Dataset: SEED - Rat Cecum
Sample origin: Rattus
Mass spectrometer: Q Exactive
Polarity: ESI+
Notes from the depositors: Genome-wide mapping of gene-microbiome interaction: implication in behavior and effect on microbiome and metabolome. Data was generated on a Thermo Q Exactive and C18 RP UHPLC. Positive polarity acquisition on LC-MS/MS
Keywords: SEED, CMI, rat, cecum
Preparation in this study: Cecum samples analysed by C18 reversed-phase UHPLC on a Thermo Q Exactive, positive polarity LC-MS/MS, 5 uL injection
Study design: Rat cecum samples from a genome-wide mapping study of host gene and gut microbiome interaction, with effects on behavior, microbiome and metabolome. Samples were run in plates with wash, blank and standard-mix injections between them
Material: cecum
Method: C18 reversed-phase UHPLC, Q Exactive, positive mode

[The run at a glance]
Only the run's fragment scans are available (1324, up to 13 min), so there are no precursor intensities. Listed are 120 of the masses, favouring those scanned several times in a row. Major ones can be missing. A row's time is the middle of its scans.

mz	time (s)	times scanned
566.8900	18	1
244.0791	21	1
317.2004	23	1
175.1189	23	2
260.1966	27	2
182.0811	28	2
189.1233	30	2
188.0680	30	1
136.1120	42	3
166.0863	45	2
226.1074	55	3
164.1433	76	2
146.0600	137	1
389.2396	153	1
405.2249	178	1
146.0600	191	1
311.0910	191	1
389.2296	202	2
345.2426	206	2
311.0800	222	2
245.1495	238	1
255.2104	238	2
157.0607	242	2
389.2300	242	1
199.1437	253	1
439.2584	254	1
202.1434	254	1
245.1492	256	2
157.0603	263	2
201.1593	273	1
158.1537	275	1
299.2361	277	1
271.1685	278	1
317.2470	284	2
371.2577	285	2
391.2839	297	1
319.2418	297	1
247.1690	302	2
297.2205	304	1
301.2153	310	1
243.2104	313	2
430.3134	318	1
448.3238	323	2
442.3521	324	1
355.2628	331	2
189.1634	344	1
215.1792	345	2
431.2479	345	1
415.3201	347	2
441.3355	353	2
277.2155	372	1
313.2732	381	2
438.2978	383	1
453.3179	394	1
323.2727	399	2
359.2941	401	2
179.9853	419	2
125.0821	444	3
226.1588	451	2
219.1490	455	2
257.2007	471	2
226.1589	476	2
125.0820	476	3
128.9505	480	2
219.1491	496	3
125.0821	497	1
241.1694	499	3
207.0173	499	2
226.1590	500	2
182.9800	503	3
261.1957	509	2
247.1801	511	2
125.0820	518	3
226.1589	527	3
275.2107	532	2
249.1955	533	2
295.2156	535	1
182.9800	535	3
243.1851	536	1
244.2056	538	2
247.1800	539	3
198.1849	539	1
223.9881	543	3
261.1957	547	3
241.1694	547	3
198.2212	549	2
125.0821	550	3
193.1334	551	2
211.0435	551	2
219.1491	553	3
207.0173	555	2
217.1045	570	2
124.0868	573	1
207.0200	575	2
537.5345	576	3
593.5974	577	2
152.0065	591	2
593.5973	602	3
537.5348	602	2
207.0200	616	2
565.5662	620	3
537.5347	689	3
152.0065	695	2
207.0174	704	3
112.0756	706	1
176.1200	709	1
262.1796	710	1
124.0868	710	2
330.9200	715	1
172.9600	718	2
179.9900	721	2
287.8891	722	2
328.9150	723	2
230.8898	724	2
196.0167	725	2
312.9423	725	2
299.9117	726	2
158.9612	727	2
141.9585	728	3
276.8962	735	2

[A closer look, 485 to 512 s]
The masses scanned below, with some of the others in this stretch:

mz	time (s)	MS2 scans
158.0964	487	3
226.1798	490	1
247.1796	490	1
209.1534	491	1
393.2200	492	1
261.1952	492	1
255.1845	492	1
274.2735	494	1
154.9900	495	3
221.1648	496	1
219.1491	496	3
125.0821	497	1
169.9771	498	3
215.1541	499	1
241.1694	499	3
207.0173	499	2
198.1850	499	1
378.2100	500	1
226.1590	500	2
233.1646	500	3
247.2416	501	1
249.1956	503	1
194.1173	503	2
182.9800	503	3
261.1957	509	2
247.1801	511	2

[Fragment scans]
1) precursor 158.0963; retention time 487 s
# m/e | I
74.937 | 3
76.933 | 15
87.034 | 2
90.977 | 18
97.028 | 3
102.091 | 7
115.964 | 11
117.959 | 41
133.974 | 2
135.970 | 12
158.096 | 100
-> Likely inorganic or metal-containing ion. Estimated probability 0.80.

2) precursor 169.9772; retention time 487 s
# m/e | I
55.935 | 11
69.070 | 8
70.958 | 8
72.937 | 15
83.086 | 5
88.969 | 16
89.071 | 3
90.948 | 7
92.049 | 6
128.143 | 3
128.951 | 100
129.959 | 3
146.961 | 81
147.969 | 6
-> Likely inorganic or metal-containing ion. Estimated probability 0.80.

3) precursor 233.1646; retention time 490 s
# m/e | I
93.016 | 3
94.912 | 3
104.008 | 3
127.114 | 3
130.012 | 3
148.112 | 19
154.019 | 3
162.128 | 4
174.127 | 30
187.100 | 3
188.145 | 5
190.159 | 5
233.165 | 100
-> Ion formula C14H21N2O+; adduct and structure open. A better scan would help confirm this. Estimated probability 0.97.
Assigned peaks: 148.112: C10H14N+ loss of C4H7NO | 162.128: C11H16N+ loss of C3H5NO | 174.127: C12H16N+ loss of C2H5NO | 190.159: C13H20N+ loss of HNCO | 233.165: precursor

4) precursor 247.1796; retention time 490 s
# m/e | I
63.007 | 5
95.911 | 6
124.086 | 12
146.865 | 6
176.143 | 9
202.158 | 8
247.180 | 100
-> Ion formula C15H23N2O+; adduct and structure open. A better scan would help confirm this.

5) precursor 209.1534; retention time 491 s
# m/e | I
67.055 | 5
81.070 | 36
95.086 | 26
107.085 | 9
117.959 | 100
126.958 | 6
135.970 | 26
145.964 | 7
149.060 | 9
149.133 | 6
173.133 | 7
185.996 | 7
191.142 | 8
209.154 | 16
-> Best ion formula, uncertain: C13H21O2+. Some main peaks are unassigned, so the spectrum may be mixed.

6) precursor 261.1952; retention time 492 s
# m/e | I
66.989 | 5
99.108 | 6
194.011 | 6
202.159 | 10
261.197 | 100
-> Best ion formula, uncertain: C16H25N2O+. A better scan would help confirm this.

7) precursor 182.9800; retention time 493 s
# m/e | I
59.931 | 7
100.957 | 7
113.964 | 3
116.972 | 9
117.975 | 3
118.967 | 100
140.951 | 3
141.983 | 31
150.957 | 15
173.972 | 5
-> Likely inorganic or metal-containing ion. Estimated probability 0.80.

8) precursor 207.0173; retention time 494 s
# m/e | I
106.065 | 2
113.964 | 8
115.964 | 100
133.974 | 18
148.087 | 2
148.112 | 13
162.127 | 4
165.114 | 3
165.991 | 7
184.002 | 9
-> Likely inorganic or metal-containing ion. Estimated probability 0.80.

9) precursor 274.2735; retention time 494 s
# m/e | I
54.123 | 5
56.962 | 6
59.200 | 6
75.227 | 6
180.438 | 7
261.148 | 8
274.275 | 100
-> Best ion formula, uncertain: C16H36NO2+. A better scan would help confirm this.

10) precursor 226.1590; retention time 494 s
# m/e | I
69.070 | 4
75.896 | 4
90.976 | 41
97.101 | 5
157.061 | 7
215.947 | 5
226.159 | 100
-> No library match. Formula: undetermined. Low-mass fragments fit 69.070 C5H9+.

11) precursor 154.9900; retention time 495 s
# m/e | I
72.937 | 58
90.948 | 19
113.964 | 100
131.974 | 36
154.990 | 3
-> Likely inorganic or metal-containing ion. Estimated probability 0.80.

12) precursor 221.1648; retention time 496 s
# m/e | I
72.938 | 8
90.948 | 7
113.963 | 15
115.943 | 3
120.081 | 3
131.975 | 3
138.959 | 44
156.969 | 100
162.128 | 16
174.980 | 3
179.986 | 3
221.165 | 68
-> Likely inorganic or metal-containing ion. Estimated probability 0.80.

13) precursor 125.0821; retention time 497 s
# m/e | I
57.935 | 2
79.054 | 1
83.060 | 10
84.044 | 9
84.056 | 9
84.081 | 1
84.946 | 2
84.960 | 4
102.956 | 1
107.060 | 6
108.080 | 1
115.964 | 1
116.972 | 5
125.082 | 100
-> Best ion formula, uncertain: C5H9N4+.

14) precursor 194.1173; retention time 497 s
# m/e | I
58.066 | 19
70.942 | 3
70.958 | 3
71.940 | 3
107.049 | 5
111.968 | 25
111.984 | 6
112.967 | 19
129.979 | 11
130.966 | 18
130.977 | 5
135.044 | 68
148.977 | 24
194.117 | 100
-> Ion C11H16NO2+, likely [M]+ of C11H16NO2; structure open.

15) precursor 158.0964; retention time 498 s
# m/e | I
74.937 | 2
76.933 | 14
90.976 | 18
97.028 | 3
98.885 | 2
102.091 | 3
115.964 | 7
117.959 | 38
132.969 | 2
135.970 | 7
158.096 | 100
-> Likely inorganic or metal-containing ion. Estimated probability 0.80.

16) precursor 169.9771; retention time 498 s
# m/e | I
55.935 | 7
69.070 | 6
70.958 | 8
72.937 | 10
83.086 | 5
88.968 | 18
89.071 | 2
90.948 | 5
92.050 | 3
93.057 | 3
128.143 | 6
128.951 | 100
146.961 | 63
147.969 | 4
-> Likely inorganic or metal-containing ion. Estimated probability 0.80.

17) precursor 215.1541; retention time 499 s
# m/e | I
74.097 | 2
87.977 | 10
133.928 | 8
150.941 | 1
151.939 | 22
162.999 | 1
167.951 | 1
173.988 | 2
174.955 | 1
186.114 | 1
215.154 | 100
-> Likely inorganic or metal-containing ion. Estimated probability 0.80.

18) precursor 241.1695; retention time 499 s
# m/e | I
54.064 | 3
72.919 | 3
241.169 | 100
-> Best ion formula, uncertain: C16H21N2+. A better scan would help confirm this.

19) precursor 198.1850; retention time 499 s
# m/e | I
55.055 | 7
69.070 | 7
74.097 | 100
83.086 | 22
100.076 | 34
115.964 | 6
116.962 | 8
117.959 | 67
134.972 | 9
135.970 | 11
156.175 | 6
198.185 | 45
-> Ion C12H24NO+, likely [M+H]+ of C12H23NO; structure open. Estimated probability 0.72.
Assigned peaks: 55.055: C4H7+ loss of C8H17NO | 69.070: C5H9+ loss of C7H15NO | 74.097: C4H12N+ loss of C8H12O | 83.086: C6H11+ loss of C6H13NO | 100.076: C5H10NO+ loss of C7H14 | 156.175: C10H22N+ loss of C2H2O | 198.185: precursor

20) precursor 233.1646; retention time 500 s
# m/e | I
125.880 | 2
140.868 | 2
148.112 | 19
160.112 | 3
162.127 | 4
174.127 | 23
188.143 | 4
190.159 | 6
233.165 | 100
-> Ion C14H21N2O+, likely [M+H]+ of C14H20N2O; structure open. Estimated probability 0.79.
Assigned peaks: 148.112: C10H14N+ loss of C4H7NO | 160.112: C11H14N+ loss of C3H7NO | 162.127: C11H16N+ loss of C3H5NO | 174.127: C12H16N+ loss of C2H5NO | 188.143: C13H18N+ loss of CH3NO | 190.159: C13H20N+ loss of HNCO | 233.165: precursor

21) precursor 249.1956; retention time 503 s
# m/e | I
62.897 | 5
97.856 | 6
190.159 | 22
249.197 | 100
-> Ion C15H25N2O+, likely [M+H]+ of C15H24N2O; structure open. Estimated probability 0.80.
Assigned peaks: 190.159: C13H20N+ loss of C2H5NO | 249.197: precursor

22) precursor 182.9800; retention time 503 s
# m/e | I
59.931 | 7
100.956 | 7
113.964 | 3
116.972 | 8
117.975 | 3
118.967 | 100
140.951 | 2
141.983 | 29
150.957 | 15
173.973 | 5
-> Likely inorganic or metal-containing ion. Estimated probability 0.80.

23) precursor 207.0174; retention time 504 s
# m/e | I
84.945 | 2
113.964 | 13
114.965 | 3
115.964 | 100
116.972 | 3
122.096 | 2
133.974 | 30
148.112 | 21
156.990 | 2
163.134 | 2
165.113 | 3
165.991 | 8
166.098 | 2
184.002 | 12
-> Likely inorganic or metal-containing ion. Estimated probability 0.80.

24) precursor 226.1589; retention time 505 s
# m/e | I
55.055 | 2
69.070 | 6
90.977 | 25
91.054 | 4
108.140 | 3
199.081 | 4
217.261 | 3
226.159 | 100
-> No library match. Formula: undetermined. Low-mass fragments fit 91.054 C7H7+, 69.070 C5H9+, 55.055 C4H7+. Often a marker: 91.054 (benzyl or tropylium); isomers are possible.

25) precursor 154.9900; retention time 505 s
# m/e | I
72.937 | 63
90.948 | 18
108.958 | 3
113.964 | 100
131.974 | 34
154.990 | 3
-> Likely inorganic or metal-containing ion. Estimated probability 0.80.

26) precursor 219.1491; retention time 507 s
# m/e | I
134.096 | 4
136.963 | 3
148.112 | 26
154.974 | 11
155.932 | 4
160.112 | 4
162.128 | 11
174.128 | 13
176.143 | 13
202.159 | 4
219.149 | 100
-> Ion C13H19N2O+, likely [M+H]+ of C13H18N2O; structure open. Estimated probability 0.85.
Assigned peaks: 134.096: C9H12N+ loss of C4H7NO | 148.112: C10H14N+ loss of C3H5NO | 160.112: C11H14N+ loss of C2H5NO | 162.128: C11H16N+ loss of C2H3NO | 174.128: C12H16N+ loss of CH3NO | 176.143: C12H18N+ loss of HNCO | 219.149: precursor

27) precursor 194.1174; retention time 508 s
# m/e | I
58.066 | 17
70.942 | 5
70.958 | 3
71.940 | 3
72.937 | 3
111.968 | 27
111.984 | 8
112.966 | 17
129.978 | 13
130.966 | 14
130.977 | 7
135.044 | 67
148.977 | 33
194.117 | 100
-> Ion C11H16NO2+, likely [M]+ of C11H16NO2; structure open.

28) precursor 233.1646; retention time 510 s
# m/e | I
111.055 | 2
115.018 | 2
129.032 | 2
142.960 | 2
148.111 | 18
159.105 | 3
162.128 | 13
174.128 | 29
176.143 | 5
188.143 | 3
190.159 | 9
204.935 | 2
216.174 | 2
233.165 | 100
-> Ion C14H21N2O+, likely [M+H]+ of C14H20N2O; structure open. Estimated probability 0.79.
Assigned peaks: 111.055: C5H7N2O+ loss of C9H14 | 148.111: C10H14N+ loss of C4H7NO | 159.105: C11H13N+• | 162.128: C11H16N+ loss of C3H5NO | 174.128: C12H16N+ loss of C2H5NO | 176.143: C12H18N+ loss of C2H3NO | 188.143: C13H18N+ loss of CH3NO | 190.159: C13H20N+ loss of HNCO | 233.165: precursor

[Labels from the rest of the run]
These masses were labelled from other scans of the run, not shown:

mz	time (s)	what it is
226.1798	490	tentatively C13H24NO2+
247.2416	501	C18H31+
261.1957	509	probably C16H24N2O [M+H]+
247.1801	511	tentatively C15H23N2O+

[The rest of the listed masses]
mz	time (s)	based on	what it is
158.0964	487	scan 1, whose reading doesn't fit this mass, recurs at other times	unlabelled (perhaps background, or a peak's tail)
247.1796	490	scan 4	probably C15H23N2O+
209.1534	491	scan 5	tentatively C13H21O2+ (the spectrum may be mixed)
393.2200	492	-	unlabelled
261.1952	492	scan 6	tentatively C16H25N2O+
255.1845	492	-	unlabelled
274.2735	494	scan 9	tentatively C16H36NO2+
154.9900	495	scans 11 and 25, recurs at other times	probably an inorganic or metal-containing ion (perhaps background, or a peak's tail)
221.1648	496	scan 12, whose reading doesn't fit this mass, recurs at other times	unlabelled (perhaps background, or a peak's tail)
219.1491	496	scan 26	probably C13H18N2O [M+H]+
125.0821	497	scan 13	tentatively C5H9N4+
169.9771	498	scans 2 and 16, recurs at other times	probably an inorganic or metal-containing ion (perhaps background, or a peak's tail)
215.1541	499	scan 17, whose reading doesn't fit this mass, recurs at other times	unlabelled (perhaps background, or a peak's tail)
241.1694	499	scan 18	tentatively C16H21N2+
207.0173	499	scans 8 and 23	probably an inorganic or metal-containing ion
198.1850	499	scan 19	probably C12H23NO [M+H]+
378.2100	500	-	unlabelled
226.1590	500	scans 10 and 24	unlabelled
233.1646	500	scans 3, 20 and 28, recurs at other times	probably C14H20N2O [M+H]+ (perhaps background, or a peak's tail)
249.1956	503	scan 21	probably C15H24N2O [M+H]+
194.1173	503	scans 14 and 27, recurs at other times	probably C11H16NO2 [M]+ (perhaps background, or a peak's tail)
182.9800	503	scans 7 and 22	probably an inorganic or metal-containing ion